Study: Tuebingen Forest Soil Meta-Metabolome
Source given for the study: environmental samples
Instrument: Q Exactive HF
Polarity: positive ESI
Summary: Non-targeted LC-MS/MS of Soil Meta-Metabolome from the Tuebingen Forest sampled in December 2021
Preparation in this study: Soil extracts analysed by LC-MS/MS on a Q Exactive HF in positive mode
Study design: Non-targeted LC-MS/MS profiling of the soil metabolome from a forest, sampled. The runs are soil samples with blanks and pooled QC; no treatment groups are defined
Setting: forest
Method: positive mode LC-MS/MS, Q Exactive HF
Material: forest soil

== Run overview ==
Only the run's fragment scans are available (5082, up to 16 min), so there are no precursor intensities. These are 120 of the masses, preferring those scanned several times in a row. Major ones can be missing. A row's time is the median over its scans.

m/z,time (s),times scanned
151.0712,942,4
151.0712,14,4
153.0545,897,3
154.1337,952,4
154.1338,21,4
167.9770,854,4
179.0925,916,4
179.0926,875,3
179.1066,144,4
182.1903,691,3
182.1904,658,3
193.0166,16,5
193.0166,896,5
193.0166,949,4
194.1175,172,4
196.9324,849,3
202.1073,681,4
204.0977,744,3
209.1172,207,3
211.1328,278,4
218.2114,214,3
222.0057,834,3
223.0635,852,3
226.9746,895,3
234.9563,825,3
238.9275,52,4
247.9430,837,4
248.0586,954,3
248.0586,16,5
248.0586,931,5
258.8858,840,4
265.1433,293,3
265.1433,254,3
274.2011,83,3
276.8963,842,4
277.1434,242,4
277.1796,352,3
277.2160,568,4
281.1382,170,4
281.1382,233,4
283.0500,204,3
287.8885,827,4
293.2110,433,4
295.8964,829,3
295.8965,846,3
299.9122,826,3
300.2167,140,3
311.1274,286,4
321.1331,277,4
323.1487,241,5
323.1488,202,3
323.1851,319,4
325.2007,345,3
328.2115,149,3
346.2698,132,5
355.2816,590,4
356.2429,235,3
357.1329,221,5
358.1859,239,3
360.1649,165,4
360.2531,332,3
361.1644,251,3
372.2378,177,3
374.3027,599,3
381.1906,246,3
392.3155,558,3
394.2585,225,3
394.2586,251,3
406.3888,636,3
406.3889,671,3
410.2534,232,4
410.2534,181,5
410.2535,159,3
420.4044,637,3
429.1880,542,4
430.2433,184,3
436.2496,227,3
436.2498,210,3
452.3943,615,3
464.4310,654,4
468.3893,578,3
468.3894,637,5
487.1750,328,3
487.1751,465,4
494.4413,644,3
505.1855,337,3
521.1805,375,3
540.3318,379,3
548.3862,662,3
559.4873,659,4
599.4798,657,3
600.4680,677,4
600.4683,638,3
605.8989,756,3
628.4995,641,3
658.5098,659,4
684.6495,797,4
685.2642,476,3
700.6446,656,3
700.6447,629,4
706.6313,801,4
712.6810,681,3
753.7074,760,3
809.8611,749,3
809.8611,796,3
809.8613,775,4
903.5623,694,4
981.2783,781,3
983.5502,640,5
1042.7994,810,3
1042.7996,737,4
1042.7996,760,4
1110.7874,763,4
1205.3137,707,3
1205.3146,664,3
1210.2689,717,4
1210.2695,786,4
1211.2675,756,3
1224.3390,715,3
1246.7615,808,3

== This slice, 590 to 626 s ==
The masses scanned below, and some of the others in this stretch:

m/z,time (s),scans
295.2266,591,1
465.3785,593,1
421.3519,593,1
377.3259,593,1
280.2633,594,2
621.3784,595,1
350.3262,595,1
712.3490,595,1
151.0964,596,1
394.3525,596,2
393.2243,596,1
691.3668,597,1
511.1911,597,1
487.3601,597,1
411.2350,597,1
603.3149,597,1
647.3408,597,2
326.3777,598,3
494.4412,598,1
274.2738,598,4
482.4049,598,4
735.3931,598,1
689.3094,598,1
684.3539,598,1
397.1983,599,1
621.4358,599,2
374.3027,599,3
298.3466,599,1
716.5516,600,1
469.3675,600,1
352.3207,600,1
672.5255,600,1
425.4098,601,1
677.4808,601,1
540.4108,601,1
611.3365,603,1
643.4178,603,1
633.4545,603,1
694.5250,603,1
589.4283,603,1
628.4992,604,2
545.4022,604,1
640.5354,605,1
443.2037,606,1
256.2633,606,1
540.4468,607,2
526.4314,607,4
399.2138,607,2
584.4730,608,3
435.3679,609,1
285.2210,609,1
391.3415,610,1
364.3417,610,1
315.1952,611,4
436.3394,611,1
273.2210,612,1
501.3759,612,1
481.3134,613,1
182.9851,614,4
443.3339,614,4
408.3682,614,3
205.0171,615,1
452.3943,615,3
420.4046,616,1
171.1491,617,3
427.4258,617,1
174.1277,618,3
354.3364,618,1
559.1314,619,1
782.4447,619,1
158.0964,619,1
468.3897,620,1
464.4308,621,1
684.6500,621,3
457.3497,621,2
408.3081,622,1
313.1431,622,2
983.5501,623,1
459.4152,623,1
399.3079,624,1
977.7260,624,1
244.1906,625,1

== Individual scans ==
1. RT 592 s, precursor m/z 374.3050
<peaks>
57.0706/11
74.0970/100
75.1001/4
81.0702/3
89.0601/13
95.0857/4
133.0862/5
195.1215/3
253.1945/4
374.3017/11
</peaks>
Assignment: Ion formula C24H40NO2+; adduct and structure open.
Assigned peaks: 57.0706 C4H9+ | 74.0970 C4H12N+ | 374.3017 C24H40NO2+ (precursor)

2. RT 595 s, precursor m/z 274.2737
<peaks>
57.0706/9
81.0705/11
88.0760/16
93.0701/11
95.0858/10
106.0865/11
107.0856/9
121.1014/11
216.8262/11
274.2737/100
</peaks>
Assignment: Best ion formula, uncertain: C16H36NO2+.
Assigned peaks: 57.0706 C4H9+ | 81.0705 C6H9+ | 88.0760 C4H10NO+ | 93.0701 C7H9+ | 95.0858 C7H11+ | 106.0865 C4H12NO2+ | 107.0856 C8H11+ | 274.2737 C16H36NO2+ (precursor)

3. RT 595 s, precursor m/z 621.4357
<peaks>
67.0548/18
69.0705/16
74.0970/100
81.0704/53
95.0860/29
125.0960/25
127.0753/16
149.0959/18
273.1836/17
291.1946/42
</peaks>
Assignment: Ion formula C36H61O8+; adduct and structure open.
Assigned peaks: 67.0548 C5H7+ | 69.0705 C5H9+ | 81.0704 C6H9+ | 95.0860 C7H11+ | 125.0960 C8H13O+ | 127.0753 C7H11O2+

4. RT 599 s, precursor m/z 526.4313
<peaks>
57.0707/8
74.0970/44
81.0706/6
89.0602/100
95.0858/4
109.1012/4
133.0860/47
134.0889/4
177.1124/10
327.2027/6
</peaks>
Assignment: Best ion formula, uncertain: C27H60NO8+.
Assigned peaks: 57.0707 C4H9+ | 81.0706 C6H9+ | 95.0858 C7H11+ | 109.1012 C8H13+ | 327.2027 C14H31O8+

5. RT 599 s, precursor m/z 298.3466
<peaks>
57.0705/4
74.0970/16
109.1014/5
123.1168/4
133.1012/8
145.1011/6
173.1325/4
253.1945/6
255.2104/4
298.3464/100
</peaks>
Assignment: Ion formula C20H44N+; adduct and structure open.

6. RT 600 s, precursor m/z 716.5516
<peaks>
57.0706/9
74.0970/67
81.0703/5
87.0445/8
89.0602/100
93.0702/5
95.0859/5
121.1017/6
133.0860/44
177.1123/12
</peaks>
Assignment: Ion formula C36H78NO12+; adduct and structure open.
Assigned peaks: 57.0706 C4H9+ | 81.0703 C6H9+ | 87.0445 C4H7O2+ | 89.0602 C4H9O2+ | 93.0702 C7H9+ | 95.0859 C7H11+ | 177.1123 C8H17O4+

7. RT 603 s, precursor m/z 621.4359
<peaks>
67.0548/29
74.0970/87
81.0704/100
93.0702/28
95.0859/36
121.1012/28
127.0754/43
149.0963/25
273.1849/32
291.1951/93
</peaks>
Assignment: Ion formula C36H61O8+; adduct and structure open.
Assigned peaks: 67.0548 C5H7+ | 81.0704 C6H9+ | 93.0702 C7H9+ | 95.0859 C7H11+ | 127.0754 C7H11O2+ | 273.1849 C18H25O2+ | 291.1951 C18H27O3+

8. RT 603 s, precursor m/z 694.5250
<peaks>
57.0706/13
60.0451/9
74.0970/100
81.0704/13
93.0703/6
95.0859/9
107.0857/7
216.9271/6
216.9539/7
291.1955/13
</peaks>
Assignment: Fragments with one fitting formula: 107.0857 C8H11+, 95.0859 C7H11+, 93.0703 C7H9+, 81.0704 C6H9+, 74.0970 C4H12N+. No confident formula. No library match.

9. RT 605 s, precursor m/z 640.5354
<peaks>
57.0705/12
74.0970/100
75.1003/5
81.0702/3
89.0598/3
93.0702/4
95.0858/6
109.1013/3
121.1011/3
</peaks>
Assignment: Best ion formula, uncertain: C34H74NO9+.
Assigned peaks: 57.0705 C4H9+ | 93.0702 C7H9+ | 95.0858 C7H11+

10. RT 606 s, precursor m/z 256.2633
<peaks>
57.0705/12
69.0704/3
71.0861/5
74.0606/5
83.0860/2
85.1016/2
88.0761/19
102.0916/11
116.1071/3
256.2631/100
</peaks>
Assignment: Ion formula C16H34NO+; adduct and structure open. Possibly formed in the source.
Assigned peaks: 57.0705 C4H9+ | 69.0704 C5H9+ | 71.0861 C5H11+ | 74.0606 C3H8NO+ | 83.0860 C6H11+ | 85.1016 C6H13+ | 88.0761 C4H10NO+ | 102.0916 C5H12NO+ | 116.1071 C6H14NO+ | 256.2631 C16H34NO+ (precursor)

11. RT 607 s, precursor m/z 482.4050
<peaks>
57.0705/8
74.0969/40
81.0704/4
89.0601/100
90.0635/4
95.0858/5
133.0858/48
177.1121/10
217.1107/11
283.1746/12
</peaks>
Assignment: Ion formula C25H56NO7+; adduct and structure open.
Assigned peaks: 57.0705 C4H9+ | 81.0704 C6H9+ | 95.0858 C7H11+ | 283.1746 C12H27O7+

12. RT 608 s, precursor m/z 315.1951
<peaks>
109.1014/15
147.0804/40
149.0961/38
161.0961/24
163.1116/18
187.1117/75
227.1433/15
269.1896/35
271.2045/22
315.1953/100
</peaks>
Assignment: Ion formula C20H27O3+; adduct and structure open.
Assigned peaks: 109.1014 C8H13+ | 161.0961 C11H13O+ | 163.1116 C11H15O+ | 187.1117 C13H15O+ | 227.1433 C16H19O+ (C4H8O2 lost) | 269.1896 C19H25O+ (CH2O2 lost) | 315.1953 C20H27O3+ (precursor)

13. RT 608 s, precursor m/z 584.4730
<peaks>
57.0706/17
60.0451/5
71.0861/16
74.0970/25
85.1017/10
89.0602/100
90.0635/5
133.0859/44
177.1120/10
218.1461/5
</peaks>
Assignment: Ion formula C30H66NO9+; adduct and structure open. Likely class: Organooxygen compounds.
Assigned peaks: 57.0706 C4H9+ | 71.0861 C5H11+ | 85.1017 C6H13+ | 89.0602 C4H9O2+ | 177.1120 C8H17O4+

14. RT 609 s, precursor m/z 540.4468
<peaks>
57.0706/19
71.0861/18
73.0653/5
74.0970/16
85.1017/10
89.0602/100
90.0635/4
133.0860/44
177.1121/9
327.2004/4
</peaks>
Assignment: Ion C28H62NO8+, likely [M+NH4]+ of C28H58O8; structure open.
Assigned peaks: 57.0706 C4H9+ | 71.0861 C5H11+ | 73.0653 C4H9O+ | 85.1017 C6H13+
Candidates for C28H58O8 [M+NH4]+, with the chance of each: CCCCCCCCCCCCCCOCCOCCOCCOCCOCCOCCOCCO (38%) | CCCCCCCCCCCCC(C)OCCOCCOCCOCCOCCOCCOCCO (in silico) (8%) | none of these (54%)

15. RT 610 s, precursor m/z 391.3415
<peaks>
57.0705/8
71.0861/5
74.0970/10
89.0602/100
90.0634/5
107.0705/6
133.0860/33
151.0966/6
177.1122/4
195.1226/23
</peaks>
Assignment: Likely 2-[2-[2-(2-tetradecoxyethoxy)ethoxy]ethoxy]ethanol, CCCCCCCCCCCCCCOCCOCCOCCOCCO or a close isomer (C22H46O5, [M+H]+).
Assigned peaks: 57.0705 C4H9+ | 71.0861 C5H11+ | 107.0705 C4H11O3+ | 151.0966 C6H15O4+ | 195.1226 C8H19O5+

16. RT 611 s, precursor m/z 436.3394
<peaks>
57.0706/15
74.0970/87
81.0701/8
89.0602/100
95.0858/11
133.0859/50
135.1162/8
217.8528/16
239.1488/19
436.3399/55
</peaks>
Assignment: Ion C24H47NNaO4+, likely [M+Na]+ of C24H47NO4; structure open. Likely class: Carboxylic acids and derivatives. Another ion of the same compound would help confirm this.
Assigned peaks: 57.0706 C4H9+ | 74.0970 C4H12N+ | 81.0701 C6H9+ | 95.0858 C7H11+ | 135.1162 C10H15+ | 436.3399 C24H47NNaO4+ (precursor)

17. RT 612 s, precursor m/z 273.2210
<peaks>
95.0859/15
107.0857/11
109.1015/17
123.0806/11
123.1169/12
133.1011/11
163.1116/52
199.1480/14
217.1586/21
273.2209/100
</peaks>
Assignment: Ion formula C19H29O+; adduct and structure open. Possibly formed in the source.
Assigned peaks: 95.0859 C7H11+ | 107.0857 C8H11+ | 109.1015 C8H13+ | 123.0806 C8H11O+ | 123.1169 C9H15+ | 163.1116 C11H15O+ | 199.1480 C15H19+ (C4H10O lost) | 217.1586 C15H21O+ (C4H8 lost) | 273.2209 C19H29O+ (precursor)

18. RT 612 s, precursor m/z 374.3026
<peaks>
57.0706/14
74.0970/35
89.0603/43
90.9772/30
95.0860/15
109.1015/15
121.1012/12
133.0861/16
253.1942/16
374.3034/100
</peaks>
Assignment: Ion formula C22H41NNaO2+; adduct and structure open. Another ion of the same compound would help confirm this.
Assigned peaks: 57.0706 C4H9+ | 74.0970 C4H12N+ | 95.0860 C7H11+ | 109.1015 C8H13+ | 374.3034 C22H41NNaO2+ (precursor)

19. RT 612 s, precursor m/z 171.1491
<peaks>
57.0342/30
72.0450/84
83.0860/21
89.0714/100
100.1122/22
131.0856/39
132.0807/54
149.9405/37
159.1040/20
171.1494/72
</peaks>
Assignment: Ion C9H19N2O+, likely [M+H]+ of C9H18N2O; structure open.
Assigned peaks: 57.0342 C3H5O+ | 72.0450 C3H6NO+ (C6H13N lost) | 83.0860 C6H11+ (C3H8N2O lost) | 89.0714 C3H9N2O+ (C6H10 lost) | 100.1122 C6H14N+ (C3H5NO lost) | 171.1494 C9H19N2O+ (precursor)

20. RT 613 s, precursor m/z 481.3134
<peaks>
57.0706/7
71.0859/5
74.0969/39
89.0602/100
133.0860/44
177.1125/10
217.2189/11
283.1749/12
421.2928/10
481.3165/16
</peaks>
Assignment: Ion C25H46NaO7+, likely [M+Na]+ of C25H46O7; structure open.
Assigned peaks: 57.0706 C4H9+ | 71.0859 C5H11+ | 283.1749 C12H27O7+ | 421.2928 C23H42NaO5+ (C2H4O2 lost) | 481.3165 C25H46NaO7+ (precursor)

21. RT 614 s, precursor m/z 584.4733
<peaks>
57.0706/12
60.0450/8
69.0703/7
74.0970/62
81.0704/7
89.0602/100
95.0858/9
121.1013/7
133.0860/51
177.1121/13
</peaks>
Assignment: Ion formula C30H66NO9+; adduct and structure open. Likely class: Organooxygen compounds.
Assigned peaks: 57.0706 C4H9+ | 69.0703 C5H9+ | 81.0704 C6H9+ | 89.0602 C4H9O2+ | 95.0858 C7H11+ | 177.1121 C8H17O4+

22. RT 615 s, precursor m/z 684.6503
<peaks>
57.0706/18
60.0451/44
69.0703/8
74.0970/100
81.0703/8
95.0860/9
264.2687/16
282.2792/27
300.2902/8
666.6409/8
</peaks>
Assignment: Ion C42H86NO5+, likely [M+H]+ of C42H85NO5; structure open.
Assigned peaks: 57.0706 C4H9+ | 60.0451 C2H6NO+ | 69.0703 C5H9+ | 74.0970 C4H12N+ | 81.0703 C6H9+ | 95.0860 C7H11+ | 264.2687 C18H34N+ | 282.2792 C18H36NO+ | 300.2902 C18H38NO2+ | 666.6409 C42H84NO4+ (H2O lost)

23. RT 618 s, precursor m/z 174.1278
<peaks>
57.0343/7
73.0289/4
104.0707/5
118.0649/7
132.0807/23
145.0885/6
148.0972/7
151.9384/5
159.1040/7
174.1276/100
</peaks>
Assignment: Ion C12H16N+, likely [M+H]+ of C12H15N; structure open.
Assigned peaks: 118.0649 C8H8N+ (C4H8 lost) | 132.0807 C9H10N+ (C3H6 lost) | 159.1040 C11H13N+• | 174.1276 C12H16N+ (precursor)
Candidates for C12H15N [M+H]+, with the chance of each: 2,2,4-Trimethyl-1,2-dihydroquinoline, CC1=CC(C)(C)Nc2ccccc21 (10%) | none of these (90%)

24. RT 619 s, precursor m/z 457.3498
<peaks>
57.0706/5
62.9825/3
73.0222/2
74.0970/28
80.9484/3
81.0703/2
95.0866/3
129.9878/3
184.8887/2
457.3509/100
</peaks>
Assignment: Ion formula C24H50NaO6+; adduct and structure open. Another ion of the same compound would help confirm this.

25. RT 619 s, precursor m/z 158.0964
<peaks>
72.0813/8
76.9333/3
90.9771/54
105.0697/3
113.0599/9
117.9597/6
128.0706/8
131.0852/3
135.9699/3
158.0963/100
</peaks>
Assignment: Best ion formula, uncertain: C11H12N+. Possibly formed in the source.

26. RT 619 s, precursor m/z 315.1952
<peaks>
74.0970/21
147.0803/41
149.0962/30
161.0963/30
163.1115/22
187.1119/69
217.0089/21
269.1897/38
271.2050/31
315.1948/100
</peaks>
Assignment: [M+H]+ of C20H26O3; a weak lead is CC(C)c1ccc2c(c1)C(=O)CC1C(C)(C(=O)O)CCCC21C or something close to it.
Assigned peaks: 161.0963 C11H13O+ | 163.1115 C11H15O+ | 187.1119 C13H15O+ | 269.1897 C19H25O+ (CH2O2 lost) | 315.1948 C20H27O3+ (precursor)
Candidates for C20H26O3 [M+H]+, with the chance of each: CC(C)c1ccc2c(c1)C(=O)CC1C(C)(C(=O)O)CCCC21C (13%) | CC(C)c1ccc2c(c1)C(=O)CC1C(C)(OC=O)CCCC21C (5%) | C=C(CO)c1ccc2c(c1)CCC1C(C)(C(=O)O)CCCC21C (5%) | none of these (77%)

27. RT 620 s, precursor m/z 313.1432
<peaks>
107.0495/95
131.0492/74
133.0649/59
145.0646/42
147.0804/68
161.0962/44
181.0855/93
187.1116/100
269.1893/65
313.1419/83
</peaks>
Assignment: Fragments with one fitting formula: 145.0646 C10H9O+, 107.0495 C7H7O+. No confident formula. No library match.

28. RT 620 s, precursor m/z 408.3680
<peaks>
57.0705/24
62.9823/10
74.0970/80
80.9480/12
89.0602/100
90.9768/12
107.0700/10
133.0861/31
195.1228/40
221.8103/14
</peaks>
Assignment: Comes out with scan 15, and together they fit one molecule, C22H46O5, as [M+H]+ there and [M+NH4]+ here. So this ion is probably C22H50NO5+.
Assigned peaks: 57.0705 C4H9+ | 107.0700 C4H11O3+ | 195.1228 C8H19O5+

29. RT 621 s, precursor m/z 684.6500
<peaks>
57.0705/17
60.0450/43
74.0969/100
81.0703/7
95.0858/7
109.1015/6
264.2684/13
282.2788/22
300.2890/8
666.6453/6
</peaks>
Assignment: Ion C42H86NO5+, likely [M+H]+ of C42H85NO5; structure open.
Assigned peaks: 57.0705 C4H9+ | 60.0450 C2H6NO+ | 74.0969 C4H12N+ | 81.0703 C6H9+ | 95.0858 C7H11+ | 109.1015 C8H13+ | 264.2684 C18H34N+ | 282.2788 C18H36NO+

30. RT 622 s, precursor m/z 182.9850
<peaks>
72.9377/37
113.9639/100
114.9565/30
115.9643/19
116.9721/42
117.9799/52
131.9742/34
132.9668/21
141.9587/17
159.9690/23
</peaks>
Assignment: Reads as inorganic or metal-containing ion.

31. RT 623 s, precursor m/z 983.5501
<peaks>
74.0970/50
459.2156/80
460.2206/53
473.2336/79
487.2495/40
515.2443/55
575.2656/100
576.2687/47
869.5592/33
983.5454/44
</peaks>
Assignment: Fragments with one fitting formula: 74.0970 C4H12N+. No confident formula. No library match.

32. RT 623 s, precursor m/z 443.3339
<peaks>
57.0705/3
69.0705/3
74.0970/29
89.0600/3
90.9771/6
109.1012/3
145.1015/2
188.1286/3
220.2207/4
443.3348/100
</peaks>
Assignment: Best ion formula, uncertain: C23H48NaO6+.

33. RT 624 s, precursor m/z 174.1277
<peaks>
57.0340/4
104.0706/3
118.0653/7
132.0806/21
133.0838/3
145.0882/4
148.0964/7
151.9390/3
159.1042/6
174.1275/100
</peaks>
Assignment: Tentatively 2,2,4-Trimethyl-1,2-dihydroquinoline, CC1=CC(C)(C)Nc2ccccc21 (C12H15N, [M+H]+).
Assigned peaks: 118.0653 C8H8N+ (C4H8 lost) | 132.0806 C9H10N+ (C3H6 lost) | 159.1042 C11H13N+• | 174.1275 C12H16N+ (precursor)
Candidates for C12H15N [M+H]+, with the chance of each: 2,2,4-Trimethyl-1,2-dihydroquinoline, CC1=CC(C)(C)Nc2ccccc21 (57%) | CC1Cc2cccc3c2N1C(C)C3 (4%) | none of these (39%)

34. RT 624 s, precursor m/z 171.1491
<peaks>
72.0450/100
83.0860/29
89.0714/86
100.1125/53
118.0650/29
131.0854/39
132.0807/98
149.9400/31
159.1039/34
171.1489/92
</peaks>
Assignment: Ion C9H19N2O+, likely [M+H]+ of C9H18N2O; structure open.

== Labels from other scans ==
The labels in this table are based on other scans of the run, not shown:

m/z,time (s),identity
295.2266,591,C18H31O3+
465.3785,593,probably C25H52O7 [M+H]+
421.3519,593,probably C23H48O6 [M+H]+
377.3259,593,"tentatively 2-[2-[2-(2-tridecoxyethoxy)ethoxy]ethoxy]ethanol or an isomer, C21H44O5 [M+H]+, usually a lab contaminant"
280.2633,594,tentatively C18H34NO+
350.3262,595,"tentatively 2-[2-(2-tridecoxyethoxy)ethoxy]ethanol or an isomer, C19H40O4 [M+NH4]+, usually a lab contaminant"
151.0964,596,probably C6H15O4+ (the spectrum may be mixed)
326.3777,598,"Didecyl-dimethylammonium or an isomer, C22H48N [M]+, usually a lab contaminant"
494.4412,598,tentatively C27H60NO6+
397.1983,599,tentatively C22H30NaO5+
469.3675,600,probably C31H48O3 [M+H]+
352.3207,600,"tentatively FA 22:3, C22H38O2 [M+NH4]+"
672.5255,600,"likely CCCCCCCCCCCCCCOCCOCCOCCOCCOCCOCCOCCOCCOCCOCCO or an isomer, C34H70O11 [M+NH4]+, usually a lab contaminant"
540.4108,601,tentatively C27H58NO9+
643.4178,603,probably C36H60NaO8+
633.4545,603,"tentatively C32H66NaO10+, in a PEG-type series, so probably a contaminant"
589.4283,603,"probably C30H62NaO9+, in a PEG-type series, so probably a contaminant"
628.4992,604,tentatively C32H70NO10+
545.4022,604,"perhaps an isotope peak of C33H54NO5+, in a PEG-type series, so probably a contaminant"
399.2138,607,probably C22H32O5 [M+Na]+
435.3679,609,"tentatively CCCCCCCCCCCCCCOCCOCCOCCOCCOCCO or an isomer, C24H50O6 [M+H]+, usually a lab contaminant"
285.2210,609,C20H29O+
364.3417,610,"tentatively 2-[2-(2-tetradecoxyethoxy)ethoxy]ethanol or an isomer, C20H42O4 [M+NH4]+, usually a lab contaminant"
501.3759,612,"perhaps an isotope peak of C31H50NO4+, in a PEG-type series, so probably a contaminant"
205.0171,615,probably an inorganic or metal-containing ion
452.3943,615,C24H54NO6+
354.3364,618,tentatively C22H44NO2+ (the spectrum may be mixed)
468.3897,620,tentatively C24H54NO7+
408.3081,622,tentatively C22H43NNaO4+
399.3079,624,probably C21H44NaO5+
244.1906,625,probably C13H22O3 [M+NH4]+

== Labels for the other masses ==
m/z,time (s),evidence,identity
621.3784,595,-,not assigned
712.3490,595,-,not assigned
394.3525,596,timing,"probably [M+NH4]+ of the molecule that gives 377.3259 (C21H44O5), usually a lab contaminant"
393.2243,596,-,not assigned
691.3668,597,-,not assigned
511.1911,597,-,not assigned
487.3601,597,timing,probably [M+Na]+ of the molecule that gives 465.3785 (C25H52O7)
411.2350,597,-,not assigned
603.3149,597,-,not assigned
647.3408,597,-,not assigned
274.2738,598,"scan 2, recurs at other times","tentatively C16H36NO2+ (perhaps background, or a peak's tail)"
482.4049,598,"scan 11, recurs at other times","C25H56NO7+ (perhaps background, or a peak's tail)"
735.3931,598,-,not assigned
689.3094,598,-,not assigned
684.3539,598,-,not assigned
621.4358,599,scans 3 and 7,C36H61O8+
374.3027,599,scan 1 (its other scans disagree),C24H40NO2+
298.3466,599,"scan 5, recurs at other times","probably C20H44N+ (perhaps background, or a peak's tail)"
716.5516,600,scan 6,C36H78NO12+
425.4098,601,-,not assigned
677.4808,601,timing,"probably [M+Na]+ of the molecule that gives 672.5255 (C34H70O11), usually a lab contaminant"
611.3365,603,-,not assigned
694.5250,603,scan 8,not assigned
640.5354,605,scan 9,tentatively C34H74NO9+
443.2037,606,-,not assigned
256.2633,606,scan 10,C16H34NO+
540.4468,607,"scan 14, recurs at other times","probably C28H58O8 [M+NH4]+ (perhaps background, or a peak's tail)"
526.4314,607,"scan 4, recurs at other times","tentatively C27H60NO8+ (perhaps background, or a peak's tail)"
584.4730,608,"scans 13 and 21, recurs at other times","C30H66NO9+ (perhaps background, or a peak's tail)"
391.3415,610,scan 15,"likely 2-[2-[2-(2-tetradecoxyethoxy)ethoxy]ethoxy]ethanol or an isomer, C22H46O5 [M+H]+, usually a lab contaminant"
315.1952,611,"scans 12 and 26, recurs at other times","tentatively CC(C)c1ccc2c(c1)C(=O)CC1C(C)(C(=O)O)CCCC21C or an isomer, C20H26O3 [M+H]+ (perhaps background, or a peak's tail)"
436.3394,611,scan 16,probably C24H47NO4 [M+Na]+
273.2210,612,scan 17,C19H29O+
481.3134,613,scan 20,probably C25H46O7 [M+Na]+
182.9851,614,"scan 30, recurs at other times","probably an inorganic or metal-containing ion (perhaps background, or a peak's tail)"
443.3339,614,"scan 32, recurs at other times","tentatively C23H48NaO6+ (perhaps background, or a peak's tail)"
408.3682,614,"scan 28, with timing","probably [M+NH4]+ of the molecule that gives 391.3415 (C22H46O5), usually a lab contaminant"
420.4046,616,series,"probably an ethoxylated polymer, one of a series with steps of C2H4O"
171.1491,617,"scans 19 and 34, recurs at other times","probably C9H18N2O [M+H]+ (perhaps background, or a peak's tail)"
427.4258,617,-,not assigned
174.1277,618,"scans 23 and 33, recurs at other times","tentatively 2,2,4-Trimethyl-1,2-dihydroquinoline, C12H15N [M+H]+, usually a lab contaminant (perhaps background, or a peak's tail)"
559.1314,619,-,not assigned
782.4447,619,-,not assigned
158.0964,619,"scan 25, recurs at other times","tentatively C11H12N+ (perhaps background, or a peak's tail)"
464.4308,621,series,"probably an ethoxylated polymer, one of a series with steps of C2H4O"
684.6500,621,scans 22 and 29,probably C42H85NO5 [M+H]+
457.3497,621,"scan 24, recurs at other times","probably C24H50NaO6+ (perhaps background, or a peak's tail)"
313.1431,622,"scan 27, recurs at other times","not assigned (perhaps background, or a peak's tail)"
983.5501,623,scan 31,not assigned
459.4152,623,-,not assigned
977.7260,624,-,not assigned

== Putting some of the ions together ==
- At 593 s, 2 masses probably come from one molecule, C25H52O7: 465.3785 [M+H]+ and 487.3601 [M+Na]+.
- At 593 s, 2 masses probably come from one molecule, tentatively 2-[2-[2-(2-tridecoxyethoxy)ethoxy]ethoxy]ethanol or an isomer (C21H44O5), usually a lab contaminant: 377.3259 [M+H]+ and 394.3525 [M+NH4]+.
- At 600 s, 2 masses probably come from one molecule, likely CCCCCCCCCCCCCCOCCOCCOCCOCCOCCOCCOCCOCCOCCOCCO or an isomer (C34H70O11), usually a lab contaminant: 672.5255 [M+NH4]+ and 677.4808 [M+Na]+.
- At 610 s, 2 masses probably come from one molecule, likely 2-[2-[2-(2-tetradecoxyethoxy)ethoxy]ethoxy]ethanol or an isomer (C22H46O5), usually a lab contaminant: 391.3415 [M+H]+ and 408.3682 [M+NH4]+.